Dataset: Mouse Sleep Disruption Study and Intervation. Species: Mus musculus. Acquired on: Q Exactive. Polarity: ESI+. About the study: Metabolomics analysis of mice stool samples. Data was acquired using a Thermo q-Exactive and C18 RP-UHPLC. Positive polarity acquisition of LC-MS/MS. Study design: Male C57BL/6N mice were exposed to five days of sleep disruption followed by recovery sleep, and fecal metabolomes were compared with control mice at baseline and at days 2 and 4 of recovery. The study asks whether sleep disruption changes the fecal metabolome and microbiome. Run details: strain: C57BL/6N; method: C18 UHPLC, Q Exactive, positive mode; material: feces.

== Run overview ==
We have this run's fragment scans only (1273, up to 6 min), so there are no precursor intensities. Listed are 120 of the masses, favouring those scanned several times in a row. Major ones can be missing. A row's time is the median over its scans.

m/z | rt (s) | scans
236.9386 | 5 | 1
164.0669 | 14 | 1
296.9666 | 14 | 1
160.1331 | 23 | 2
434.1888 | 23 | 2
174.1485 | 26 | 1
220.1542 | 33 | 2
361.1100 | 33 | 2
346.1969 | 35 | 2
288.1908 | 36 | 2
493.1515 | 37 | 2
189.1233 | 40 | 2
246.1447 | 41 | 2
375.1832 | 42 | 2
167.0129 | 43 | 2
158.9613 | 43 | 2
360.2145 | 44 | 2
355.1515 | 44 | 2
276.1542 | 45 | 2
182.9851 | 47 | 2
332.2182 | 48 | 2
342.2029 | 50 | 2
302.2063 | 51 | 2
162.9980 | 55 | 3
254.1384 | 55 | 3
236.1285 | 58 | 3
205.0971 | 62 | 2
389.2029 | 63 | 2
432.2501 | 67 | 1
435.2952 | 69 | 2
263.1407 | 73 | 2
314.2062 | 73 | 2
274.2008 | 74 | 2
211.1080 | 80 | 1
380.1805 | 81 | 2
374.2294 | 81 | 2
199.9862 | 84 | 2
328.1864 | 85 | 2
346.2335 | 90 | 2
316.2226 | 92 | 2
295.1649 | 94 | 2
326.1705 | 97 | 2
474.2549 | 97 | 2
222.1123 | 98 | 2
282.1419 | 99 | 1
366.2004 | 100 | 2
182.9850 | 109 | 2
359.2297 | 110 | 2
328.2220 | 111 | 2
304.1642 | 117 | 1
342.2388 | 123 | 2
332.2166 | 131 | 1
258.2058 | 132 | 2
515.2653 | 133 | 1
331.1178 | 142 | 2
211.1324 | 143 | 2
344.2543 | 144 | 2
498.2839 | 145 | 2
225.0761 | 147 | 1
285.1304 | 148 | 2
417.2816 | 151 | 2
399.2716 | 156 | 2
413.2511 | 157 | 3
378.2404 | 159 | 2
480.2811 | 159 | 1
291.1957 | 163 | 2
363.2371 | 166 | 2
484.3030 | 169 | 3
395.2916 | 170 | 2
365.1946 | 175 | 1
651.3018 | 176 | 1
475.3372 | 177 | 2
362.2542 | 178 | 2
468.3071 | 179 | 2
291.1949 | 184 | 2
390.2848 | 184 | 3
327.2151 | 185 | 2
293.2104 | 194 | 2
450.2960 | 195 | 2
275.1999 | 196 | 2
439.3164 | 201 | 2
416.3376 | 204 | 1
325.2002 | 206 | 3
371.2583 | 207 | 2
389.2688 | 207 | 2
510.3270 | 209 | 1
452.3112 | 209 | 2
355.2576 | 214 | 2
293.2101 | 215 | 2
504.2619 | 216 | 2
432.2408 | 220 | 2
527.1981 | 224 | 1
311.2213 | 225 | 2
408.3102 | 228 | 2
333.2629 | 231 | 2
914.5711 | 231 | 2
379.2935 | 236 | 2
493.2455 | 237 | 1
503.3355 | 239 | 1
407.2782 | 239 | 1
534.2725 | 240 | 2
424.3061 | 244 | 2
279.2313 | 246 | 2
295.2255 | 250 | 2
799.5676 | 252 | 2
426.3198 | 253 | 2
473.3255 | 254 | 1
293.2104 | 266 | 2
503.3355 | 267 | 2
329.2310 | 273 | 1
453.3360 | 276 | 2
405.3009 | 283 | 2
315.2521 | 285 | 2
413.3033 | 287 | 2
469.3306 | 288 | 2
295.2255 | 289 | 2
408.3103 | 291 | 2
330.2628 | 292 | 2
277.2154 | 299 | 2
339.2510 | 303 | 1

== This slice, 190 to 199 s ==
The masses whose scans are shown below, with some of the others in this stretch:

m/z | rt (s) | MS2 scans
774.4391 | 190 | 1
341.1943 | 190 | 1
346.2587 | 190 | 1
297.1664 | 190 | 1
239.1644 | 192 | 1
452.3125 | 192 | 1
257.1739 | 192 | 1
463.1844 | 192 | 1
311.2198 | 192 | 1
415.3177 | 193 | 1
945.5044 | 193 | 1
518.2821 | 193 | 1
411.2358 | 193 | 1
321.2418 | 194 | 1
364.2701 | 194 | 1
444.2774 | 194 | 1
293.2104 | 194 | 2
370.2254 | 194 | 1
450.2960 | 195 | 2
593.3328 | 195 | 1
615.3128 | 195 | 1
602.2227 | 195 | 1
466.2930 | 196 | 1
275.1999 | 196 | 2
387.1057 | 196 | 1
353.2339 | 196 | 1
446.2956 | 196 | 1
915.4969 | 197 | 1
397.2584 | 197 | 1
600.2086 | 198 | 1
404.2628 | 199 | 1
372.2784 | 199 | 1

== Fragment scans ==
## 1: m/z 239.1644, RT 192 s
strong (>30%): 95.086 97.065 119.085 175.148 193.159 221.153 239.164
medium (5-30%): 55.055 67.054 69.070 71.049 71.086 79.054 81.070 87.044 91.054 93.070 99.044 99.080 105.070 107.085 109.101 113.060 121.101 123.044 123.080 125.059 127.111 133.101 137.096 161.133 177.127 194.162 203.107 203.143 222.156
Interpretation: Composition C14H23O3+; not identified further. Confidence 1.00.
Fragment ions: m/z 55.055 C4H7+ loss of C10H16O3; m/z 67.054 C5H7+ loss of C9H16O3; m/z 69.070 C5H9+ loss of C9H14O3; m/z 71.049 C4H7O+ loss of C10H16O2; m/z 71.086 C5H11+ loss of C9H12O3; m/z 79.054 C6H7+ loss of C8H16O3; m/z 81.070 C6H9+ loss of C8H14O3; m/z 87.044 C4H7O2+ loss of C10H16O; m/z 91.054 C7H7+ loss of C7H16O3; m/z 93.070 C7H9+ loss of C7H14O3; m/z 95.086 C7H11+ loss of C7H12O3; m/z 97.065 C6H9O+ loss of C8H14O2; m/z 99.044 C5H7O2+ loss of C9H16O; m/z 99.080 C6H11O+ loss of C8H12O2; m/z 105.070 C8H9+ loss of C6H14O3; m/z 107.085 C8H11+ loss of C6H12O3; m/z 109.101 C8H13+ loss of C6H10O3; m/z 113.060 C6H9O2+ loss of C8H14O; m/z 119.085 C9H11+ loss of C5H12O3; m/z 123.044 C7H7O2+ loss of C7H16O; m/z 123.080 C8H11O+ loss of C6H12O2; m/z 125.059 C7H9O2+ loss of C7H14O; m/z 127.111 C8H15O+ loss of C6H8O2; m/z 133.101 C10H13+ loss of C4H10O3; m/z 137.096 C9H13O+ loss of C5H10O2; m/z 161.133 C12H17+ loss of C2H6O3; m/z 175.148 C13H19+ loss of CH2O2 + H2O; m/z 177.127 C12H17O+ loss of C2H6O2; m/z 193.159 C13H21O+ loss of CH2O2; m/z 203.143 C14H19O+ loss of 2 H2O; m/z 221.153 C14H21O2+ loss of H2O; m/z 239.164 C14H23O3+ (precursor)

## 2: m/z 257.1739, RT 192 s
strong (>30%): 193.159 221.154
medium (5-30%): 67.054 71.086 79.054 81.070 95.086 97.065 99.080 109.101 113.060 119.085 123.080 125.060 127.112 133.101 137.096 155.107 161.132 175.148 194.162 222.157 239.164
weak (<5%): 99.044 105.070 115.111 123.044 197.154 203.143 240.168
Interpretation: Composition C14H25O4+; not identified further. Confidence 1.00.
Fragment ions: m/z 67.054 C5H7+ loss of C9H18O4; m/z 71.086 C5H11+ loss of C9H14O4; m/z 79.054 C6H7+ loss of C8H18O4; m/z 81.070 C6H9+ loss of C8H16O4; m/z 95.086 C7H11+ loss of C7H14O4; m/z 97.065 C6H9O+ loss of C8H16O3; m/z 99.044 C5H7O2+ loss of C9H18O2; m/z 99.080 C6H11O+ loss of C8H14O3; m/z 105.070 C8H9+; m/z 109.101 C8H13+ loss of C6H12O4; m/z 113.060 C6H9O2+ loss of C8H16O2; m/z 115.111 C7H15O+ loss of C7H10O3; m/z 119.085 C9H11+; m/z 123.044 C7H7O2+; m/z 123.080 C8H11O+ loss of C6H14O3; m/z 125.060 C7H9O2+ loss of C7H16O2; m/z 127.112 C8H15O+ loss of C6H10O3; m/z 133.101 C10H13+; m/z 137.096 C9H13O+ loss of C5H12O3; m/z 155.107 C9H15O2+ loss of C5H10O2; m/z 161.132 C12H17+; m/z 175.148 C13H19+; m/z 193.159 C13H21O+ loss of CH2O2 + H2O; m/z 197.154 C12H21O2+ loss of C2H4O2; m/z 203.143 C14H19O+ loss of 3 H2O; m/z 221.154 C14H21O2+ loss of 2 H2O; m/z 239.164 C14H23O3+ loss of H2O

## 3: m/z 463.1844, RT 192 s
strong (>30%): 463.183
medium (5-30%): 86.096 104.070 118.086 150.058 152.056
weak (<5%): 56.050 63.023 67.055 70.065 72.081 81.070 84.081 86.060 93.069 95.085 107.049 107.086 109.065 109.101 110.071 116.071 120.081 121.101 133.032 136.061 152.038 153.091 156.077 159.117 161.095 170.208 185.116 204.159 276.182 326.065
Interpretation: [M+Na]+ of C24H28N2O6; best candidate, uncertain: Diferuloyl putrescine, COc1cc(C=CC(=O)NCCCCNC(=O)C=Cc2ccc(O)c(OC)c2)ccc1O. This scan alone may not settle the call. Confidence 0.56.
Structure candidates for C24H28N2O6 [M+Na]+, most likely first: Diferuloyl putrescine, COc1cc(C=CC(=O)NCCCCNC(=O)C=Cc2ccc(O)c(OC)c2)ccc1O, p=56%; COc1ccc(C=CC(=O)NCCCCNC(=O)C=Cc2ccc(OC)c(O)c2)cc1O, p=4%; none of these, p=40%
Fragment ions: m/z 56.050 C3H6N+; m/z 63.023 C5H3+; m/z 67.055 C5H7+; m/z 70.065 C4H8N+; m/z 72.081 C4H10N+; m/z 81.070 C6H9+; m/z 84.081 C5H10N+; m/z 86.060 C4H8NO+; m/z 86.096 C5H12N+; m/z 93.069 C7H9+; m/z 95.085 C7H11+; m/z 104.070 C4H10NO2+; m/z 107.049 C7H7O+; m/z 107.086 C8H11+; m/z 109.065 C7H9O+; m/z 109.101 C8H13+; m/z 116.071 C5H10NO2+; m/z 118.086 C5H12NO2+; m/z 120.081 C8H10N+; m/z 153.091 C9H13O2+; m/z 159.117 C12H15+; m/z 161.095 C11H13O+; m/z 185.116 C10H17O3+; m/z 204.159 C10H22NO3+; m/z 463.183 C24H28N2NaO6+ (precursor)

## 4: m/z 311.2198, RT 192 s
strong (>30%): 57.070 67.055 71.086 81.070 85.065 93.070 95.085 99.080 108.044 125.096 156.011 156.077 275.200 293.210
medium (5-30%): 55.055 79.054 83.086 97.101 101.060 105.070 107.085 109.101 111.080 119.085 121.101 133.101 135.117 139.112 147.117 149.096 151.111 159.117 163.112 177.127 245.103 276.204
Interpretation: Composition C18H31O4+; not identified further. Confidence 1.00.
Fragment ions: m/z 55.055 C4H7+; m/z 57.070 C4H9+; m/z 67.055 C5H7+; m/z 71.086 C5H11+; m/z 79.054 C6H7+; m/z 81.070 C6H9+; m/z 83.086 C6H11+; m/z 85.065 C5H9O+; m/z 93.070 C7H9+; m/z 95.085 C7H11+; m/z 97.101 C7H13+; m/z 99.080 C6H11O+; m/z 101.060 C5H9O2+; m/z 105.070 C8H9+; m/z 107.085 C8H11+; m/z 109.101 C8H13+; m/z 111.080 C7H11O+; m/z 119.085 C9H11+ loss of C9H20O4; m/z 125.096 C8H13O+ loss of C10H18O3; m/z 133.101 C10H13+ loss of C8H18O4; m/z 135.117 C10H15+ loss of C8H16O4; m/z 139.112 C9H15O+ loss of C9H16O3; m/z 147.117 C11H15+ loss of C7H16O4; m/z 149.096 C10H13O+ loss of C8H18O3; m/z 151.111 C10H15O+ loss of C8H16O3; m/z 159.117 C12H15+; m/z 163.112 C11H15O+ loss of C7H16O3; m/z 177.127 C12H17O+ loss of C6H14O3; m/z 275.200 C18H27O2+ loss of 2 H2O; m/z 293.210 C18H29O3+ loss of H2O

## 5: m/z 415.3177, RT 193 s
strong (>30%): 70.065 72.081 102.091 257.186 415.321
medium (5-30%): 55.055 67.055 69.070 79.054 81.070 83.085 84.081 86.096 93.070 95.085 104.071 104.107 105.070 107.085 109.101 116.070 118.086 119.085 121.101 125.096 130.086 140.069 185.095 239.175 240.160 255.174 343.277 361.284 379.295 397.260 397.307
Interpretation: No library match. Candidate ion formulas, none certain: C22H43N2O5+ 0.74. The first would be C22H42N2O5 as [M+H]+. Assuming C22H43N2O5+: fragment formulas: 397.307 C22H41N2O4+, 379.295 C22H39N2O3+, 361.284 C22H37N2O2+, 257.186 C13H25N2O3+, 240.160 C13H22NO3+, 239.175 C13H23N2O2+, 185.095 C13H13O+, 130.086 C6H12NO2+, 125.096 C8H13O+, 119.085 C9H11+, 118.086 C5H12NO2+, 116.070 C5H10NO2+, 109.101 C8H13+, 107.085 C8H11+, 105.070 C8H9+, 104.107 C5H14NO+, 104.071 C4H10NO2+, 102.091 C5H12NO+, 95.085 C7H11+, 93.070 C7H9+, 86.096 C5H12N+, 84.081 C5H10N+, 83.085 C6H11+, 81.070 C6H9+, 79.054 C6H7+, 72.081 C4H10N+, 70.065 C4H8N+, 69.070 C5H9+, 67.055 C5H7+, 55.055 C4H7+. Precursor loses H2O to 397.307.

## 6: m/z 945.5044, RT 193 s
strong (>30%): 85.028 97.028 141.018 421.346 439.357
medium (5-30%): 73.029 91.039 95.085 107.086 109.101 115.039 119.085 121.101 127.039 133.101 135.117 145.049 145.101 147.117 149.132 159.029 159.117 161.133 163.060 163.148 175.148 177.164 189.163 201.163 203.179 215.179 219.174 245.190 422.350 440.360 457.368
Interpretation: Likely formula C47H76O19 ([M+H]+, ion C47H77O19+). Confidence 0.99.
Structure candidates for C47H76O19 [M+H]+, most likely first: Kudzusaponin SA2, CC1(C)CC2C3=CCC4C5(C)CCC(OC6OC(C(=O)O)C(O)C(O)C6OC6OC(CO)C(O)C(O)C6O)C(C)(CO)C5CCC4(C)C3(C)CCC2(C)C(OC2OCC(O)C(O)C2O)C1O, p=15%; none of these, p=85%
Fragment ions: m/z 73.029 C3H5O2+; m/z 85.028 C4H5O2+; m/z 91.039 C3H7O3+; m/z 95.085 C7H11+; m/z 97.028 C5H5O2+; m/z 107.086 C8H11+; m/z 109.101 C8H13+; m/z 115.039 C5H7O3+; m/z 119.085 C9H11+; m/z 127.039 C6H7O3+; m/z 133.101 C10H13+; m/z 135.117 C10H15+; m/z 141.018 C6H5O4+; m/z 145.049 C6H9O4+; m/z 145.101 C11H13+; m/z 147.117 C11H15+; m/z 149.132 C11H17+; m/z 159.029 C6H7O5+; m/z 159.117 C12H15+; m/z 161.133 C12H17+; m/z 163.060 C6H11O5+; m/z 163.148 C12H19+; m/z 175.148 C13H19+; m/z 177.164 C13H21+; m/z 189.163 C14H21+; m/z 201.163 C15H21+; m/z 203.179 C15H23+; m/z 215.179 C16H23+; m/z 219.174 C15H23O+; m/z 245.190 C17H25O+; m/z 421.346 C30H45O+; m/z 439.357 C30H47O2+; m/z 457.368 C30H49O3+

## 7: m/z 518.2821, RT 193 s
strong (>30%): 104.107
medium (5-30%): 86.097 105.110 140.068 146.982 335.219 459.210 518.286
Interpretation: Likely formula C23H46NO8P ([M+Na]+, ion C23H46NNaO8P+). Confidence 0.80. Likely class: Glycerophospholipids.
Fragment ions: m/z 86.097 C5H12N+; m/z 104.107 C5H14NO+; m/z 140.068 C5H11NNaO2+; m/z 146.982 C2H5NaO4P+; m/z 335.219 C18H32NaO4+ loss of C5H14NO4P; m/z 459.210 C20H37NaO8P+ loss of C3H9N; m/z 518.286 C23H46NNaO8P+ (precursor)

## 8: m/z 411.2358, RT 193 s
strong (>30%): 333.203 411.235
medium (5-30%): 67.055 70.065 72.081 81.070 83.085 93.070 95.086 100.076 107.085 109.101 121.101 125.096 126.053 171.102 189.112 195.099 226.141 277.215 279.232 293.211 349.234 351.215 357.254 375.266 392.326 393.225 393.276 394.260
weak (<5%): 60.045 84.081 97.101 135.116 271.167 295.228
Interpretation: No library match. Formula: undetermined. Precursor loses H2O to 393.225, C2H4O2 to 351.215. Small ions: 135.116 C10H15+, 109.101 C8H13+, 107.085 C8H11+, 97.101 C7H13+, 95.086 C7H11+, 93.070 C7H9+, 84.081 C5H10N+, 83.085 C6H11+, 81.070 C6H9+, 72.081 C4H10N+, 70.065 C4H8N+, 67.055 C5H7+, 60.045 C2H6NO+. Often a marker: 70.065 (proline immonium); isomers are possible.

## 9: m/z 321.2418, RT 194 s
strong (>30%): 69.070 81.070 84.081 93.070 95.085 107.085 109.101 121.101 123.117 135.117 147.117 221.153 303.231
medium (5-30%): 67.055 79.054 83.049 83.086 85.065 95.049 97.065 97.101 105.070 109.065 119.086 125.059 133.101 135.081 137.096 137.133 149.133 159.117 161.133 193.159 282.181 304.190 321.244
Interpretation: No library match. Formula: undetermined. Precursor loses H2O to 303.231. Small ions: 161.133 C12H17+, 159.117 C12H15+, 149.133 C11H17+, 147.117 C11H15+, 137.133 C10H17+, 135.117 C10H15+, 133.101 C10H13+, 123.117 C9H15+, 119.086 C9H11+, 109.101 C8H13+, 107.085 C8H11+, 105.070 C8H9+, 97.101 C7H13+, 95.085 C7H11+, 93.070 C7H9+, 84.081 C5H10N+, 83.086 C6H11+, 83.049 C5H7O+, 81.070 C6H9+, 79.054 C6H7+, 69.070 C5H9+, 67.055 C5H7+. Often a marker: 84.081 (lysine or pipecolate immonium); isomers are possible.

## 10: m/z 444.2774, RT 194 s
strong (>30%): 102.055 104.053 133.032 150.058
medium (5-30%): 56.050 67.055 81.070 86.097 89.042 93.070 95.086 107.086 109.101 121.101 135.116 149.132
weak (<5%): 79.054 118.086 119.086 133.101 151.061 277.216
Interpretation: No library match. Candidate ion formulas, none certain: C23H42NO5S+ 0.65. Assuming C23H42NO5S+: assigned product ions: 277.216 C18H29O2+, 150.058 C5H12NO2S+, 149.132 C11H17+, 135.116 C10H15+, 133.101 C10H13+, 133.032 C5H9O2S+, 119.086 C9H11+, 118.086 C5H12NO2+, 109.101 C8H13+, 107.086 C8H11+, 104.053 C4H10NS+, 102.055 C4H8NO2+, 95.086 C7H11+, 93.070 C7H9+, 89.042 C4H9S+, 86.097 C5H12N+, 81.070 C6H9+, 79.054 C6H7+, 67.055 C5H7+, 56.050 C3H6N+.

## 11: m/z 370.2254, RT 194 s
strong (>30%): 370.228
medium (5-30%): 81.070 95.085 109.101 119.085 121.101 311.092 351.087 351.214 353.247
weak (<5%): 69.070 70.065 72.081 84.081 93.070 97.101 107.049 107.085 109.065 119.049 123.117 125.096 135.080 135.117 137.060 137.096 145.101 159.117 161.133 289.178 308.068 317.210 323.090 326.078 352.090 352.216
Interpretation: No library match. Formula: undetermined. Small ions: 161.133 C12H17+, 159.117 C12H15+, 145.101 C11H13+, 135.117 C10H15+, 123.117 C9H15+, 119.085 C9H11+, 109.101 C8H13+, 107.085 C8H11+, 97.101 C7H13+, 95.085 C7H11+, 93.070 C7H9+, 84.081 C5H10N+, 81.070 C6H9+, 72.081 C4H10N+, 70.065 C4H8N+, 69.070 C5H9+. Often a marker: 84.081 (lysine or pipecolate immonium), 70.065 (proline immonium); isomers are possible.

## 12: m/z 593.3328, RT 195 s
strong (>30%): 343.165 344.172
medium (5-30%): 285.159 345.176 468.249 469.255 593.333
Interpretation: Likely formula C33H44N4O6 ([M+H]+, ion C33H45N4O6+). Confidence 0.74. Likely class: Tetrapyrroles and derivatives.
Structure candidates for C33H44N4O6 [M+H]+, most likely first: CCC1=C(C)C(Cc2[nH]c(C=C3N=C(CC4NC(=O)C(C)C4CC)C(C)=C3CCC(=O)O)c(CCC(=O)O)c2C)NC1=O (in silico), p=16%; none of these, p=84%
Fragment ions: m/z 285.159 C17H21N2O2+; m/z 343.165 C19H23N2O4+; m/z 344.172 C19H24N2O4+•; m/z 468.249 C26H34N3O5+ loss of C7H11NO; m/z 593.333 C33H45N4O6+ (precursor)

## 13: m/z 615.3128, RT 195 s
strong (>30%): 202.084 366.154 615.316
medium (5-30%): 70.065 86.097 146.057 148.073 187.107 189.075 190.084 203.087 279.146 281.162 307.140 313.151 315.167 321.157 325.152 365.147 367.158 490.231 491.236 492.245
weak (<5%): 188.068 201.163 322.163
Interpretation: Appears at about the same time as scan 12, and together they fit one molecule, C33H44N4O6, as [M+H]+ there and [M+Na]+ here. [M+Na]+ of C33H44N4O6; best candidate, uncertain: Urobilinogen, CCC1=C(C)C(Cc2[nH]c(Cc3[nH]c(CC4NC(=O)C(C)=C4CC)c(C)c3CCC(=O)O)c(CCC(=O)O)c2C)NC1=O. Confidence 0.62. Likely class: Tetrapyrroles and derivatives.
Structure candidates for C33H44N4O6 [M+Na]+, most likely first: Urobilinogen, CCC1=C(C)C(Cc2[nH]c(Cc3[nH]c(CC4NC(=O)C(C)=C4CC)c(C)c3CCC(=O)O)c(CCC(=O)O)c2C)NC1=O, p=62%; CCC1=C(C)C(Cc2[nH]c(Cc3[nH]c(CC4NC(=O)C(CC)=C4C)c(C)c3CCC(=O)O)c(CCC(=O)O)c2C)NC1=O, p=4%; none of these, p=34%
Fragment ions: m/z 70.065 C4H8N+; m/z 86.097 C5H12N+; m/z 146.057 C7H9NNaO+; m/z 148.073 C7H11NNaO+; m/z 187.107 C8H15N2O3+; m/z 190.084 C9H13NNaO2+; m/z 201.163 C15H21+; m/z 202.084 C10H13NNaO2+; m/z 491.236 C32H31N2O3+; m/z 492.245 C26H35N3NaO5+ loss of C7H9NO; m/z 615.316 C33H44N4NaO6+ (precursor)

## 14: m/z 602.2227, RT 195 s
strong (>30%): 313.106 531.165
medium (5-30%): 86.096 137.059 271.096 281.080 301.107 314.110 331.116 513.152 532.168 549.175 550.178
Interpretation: Best ion formula, uncertain: C30H36NO12+. This scan alone may not settle the call. Confidence 0.73.
Fragment ions: m/z 137.059 C8H9O2+; m/z 271.096 C16H15O4+; m/z 281.080 C17H13O4+; m/z 301.107 C17H17O5+; m/z 313.106 C18H17O5+; m/z 331.116 C18H19O6+; m/z 513.152 C30H25O8+; m/z 531.165 C30H27O9+; m/z 549.175 C30H29O10+ loss of 2 H2O + NH3

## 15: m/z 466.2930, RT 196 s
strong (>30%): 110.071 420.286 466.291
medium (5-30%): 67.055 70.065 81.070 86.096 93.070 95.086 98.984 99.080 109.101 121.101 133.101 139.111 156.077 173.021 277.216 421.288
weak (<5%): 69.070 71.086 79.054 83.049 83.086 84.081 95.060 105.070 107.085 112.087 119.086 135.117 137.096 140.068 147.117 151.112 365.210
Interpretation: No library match. Candidate ion formulas, none certain: C24H40N3O6+ 0.15. Precursor loses CH2O2 to 420.286. Small ions: 147.117 C11H15+, 135.117 C10H15+, 133.101 C10H13+, 119.086 C9H11+, 109.101 C8H13+, 107.085 C8H11+, 105.070 C8H9+, 95.086 C7H11+, 95.060 C5H7N2+, 93.070 C7H9+, 86.096 C5H12N+, 84.081 C5H10N+, 83.086 C6H11+, 81.070 C6H9+, 79.054 C6H7+, 71.086 C5H11+, 70.065 C4H8N+, 69.070 C5H9+, 67.055 C5H7+.

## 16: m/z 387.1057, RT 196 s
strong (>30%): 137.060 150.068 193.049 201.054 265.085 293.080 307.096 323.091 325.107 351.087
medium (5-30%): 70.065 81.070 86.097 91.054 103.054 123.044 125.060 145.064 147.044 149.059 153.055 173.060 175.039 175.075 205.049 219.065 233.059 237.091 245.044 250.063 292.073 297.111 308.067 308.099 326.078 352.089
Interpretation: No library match. Formula: undetermined. Precursor loses CH2O2 + H2O to 323.091. Small ions: 103.054 C8H7+, 91.054 C7H7+, 86.097 C5H12N+, 81.070 C6H9+, 70.065 C4H8N+. Often a marker: 86.097 (leucine or isoleucine immonium), 70.065 (proline immonium); isomers are possible.

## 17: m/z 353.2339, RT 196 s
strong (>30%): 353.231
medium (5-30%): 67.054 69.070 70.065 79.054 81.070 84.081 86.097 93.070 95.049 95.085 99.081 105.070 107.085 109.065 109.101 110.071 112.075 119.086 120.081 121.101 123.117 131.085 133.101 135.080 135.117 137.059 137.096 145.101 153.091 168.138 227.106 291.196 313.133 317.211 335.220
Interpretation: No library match. Candidate ion formulas, none certain: C21H29N4O+ 0.63. The first would be C21H28N4O as [M+H]+. Assuming C21H29N4O+: fragment formulas: 168.138 C10H18NO+, 145.101 C11H13+, 137.096 C9H13O+, 135.117 C10H15+, 135.080 C9H11O+, 133.101 C10H13+, 131.085 C10H11+, 123.117 C9H15+, 120.081 C8H10N+, 119.086 C9H11+, 112.075 C6H10NO+, 110.071 C5H8N3+, 109.101 C8H13+, 109.065 C7H9O+, 107.085 C8H11+, 105.070 C8H9+, 99.081 C6H11O+, 95.085 C7H11+, 95.049 C6H7O+, 93.070 C7H9+, 86.097 C5H12N+, 84.081 C5H10N+, 81.070 C6H9+, 79.054 C6H7+, 70.065 C4H8N+, 69.070 C5H9+, 67.054 C5H7+.

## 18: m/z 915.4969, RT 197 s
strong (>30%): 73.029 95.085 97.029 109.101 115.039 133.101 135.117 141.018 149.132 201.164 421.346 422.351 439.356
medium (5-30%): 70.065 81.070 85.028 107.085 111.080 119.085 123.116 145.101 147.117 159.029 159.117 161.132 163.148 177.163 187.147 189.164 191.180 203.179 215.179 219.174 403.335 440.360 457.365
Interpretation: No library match. Formula: undetermined. Small ions: 163.148 C12H19+, 161.132 C12H17+, 159.117 C12H15+, 149.132 C11H17+, 147.117 C11H15+, 145.101 C11H13+, 135.117 C10H15+, 133.101 C10H13+, 123.116 C9H15+, 119.085 C9H11+, 115.039 C5H7O3+, 109.101 C8H13+, 107.085 C8H11+, 95.085 C7H11+, 85.028 C4H5O2+, 81.070 C6H9+, 73.029 C3H5O2+, 70.065 C4H8N+.

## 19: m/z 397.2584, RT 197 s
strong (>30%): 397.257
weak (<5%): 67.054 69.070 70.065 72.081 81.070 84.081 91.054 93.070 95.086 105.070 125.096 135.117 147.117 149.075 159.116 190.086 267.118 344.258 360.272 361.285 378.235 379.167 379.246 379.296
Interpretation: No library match. Formula: undetermined. Small ions: 159.116 C12H15+, 147.117 C11H15+, 135.117 C10H15+, 105.070 C8H9+, 95.086 C7H11+, 93.070 C7H9+, 91.054 C7H7+, 84.081 C5H10N+, 81.070 C6H9+, 72.081 C4H10N+, 70.065 C4H8N+, 69.070 C5H9+, 67.054 C5H7+. Often a marker: 91.054 (benzyl or tropylium), 84.081 (lysine or pipecolate immonium), 70.065 (proline immonium); isomers are possible.

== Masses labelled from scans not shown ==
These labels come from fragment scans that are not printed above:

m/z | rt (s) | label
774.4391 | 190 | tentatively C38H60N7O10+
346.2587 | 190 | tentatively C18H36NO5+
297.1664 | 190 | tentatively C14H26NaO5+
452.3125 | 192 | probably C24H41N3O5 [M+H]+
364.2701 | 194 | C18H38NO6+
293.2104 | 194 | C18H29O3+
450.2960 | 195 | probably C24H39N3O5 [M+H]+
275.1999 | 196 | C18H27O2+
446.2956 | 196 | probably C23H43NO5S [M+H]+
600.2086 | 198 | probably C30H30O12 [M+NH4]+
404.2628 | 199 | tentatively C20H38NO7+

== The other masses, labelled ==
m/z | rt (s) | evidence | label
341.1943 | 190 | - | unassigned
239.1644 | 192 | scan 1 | C14H23O3+
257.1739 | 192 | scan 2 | C14H25O4+
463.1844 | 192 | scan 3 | tentatively Diferuloyl putrescine, C24H28N2O6 [M+Na]+
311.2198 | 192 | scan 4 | C18H31O4+
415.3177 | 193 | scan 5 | unassigned
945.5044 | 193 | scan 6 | probably C47H76O19 [M+H]+
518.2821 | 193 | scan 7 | probably C23H46NO8P [M+Na]+
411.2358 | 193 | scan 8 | unassigned
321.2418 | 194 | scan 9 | unassigned
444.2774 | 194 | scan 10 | unassigned
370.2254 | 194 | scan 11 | unassigned
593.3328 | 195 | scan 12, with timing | probably [M+H]+ of the molecule that gives 615.3128 (tentatively Urobilinogen)
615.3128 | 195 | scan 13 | tentatively Urobilinogen, C33H44N4O6 [M+Na]+
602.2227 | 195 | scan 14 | tentatively C30H36NO12+
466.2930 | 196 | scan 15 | unassigned
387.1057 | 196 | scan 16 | unassigned
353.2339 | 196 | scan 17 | unassigned
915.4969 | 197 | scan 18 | unassigned
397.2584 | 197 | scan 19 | unassigned
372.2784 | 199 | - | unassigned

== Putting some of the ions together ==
- At 195 s, 2 masses probably come from one molecule, tentatively Urobilinogen (C33H44N4O6): 615.3128 [M+Na]+ and 593.3328 [M+H]+.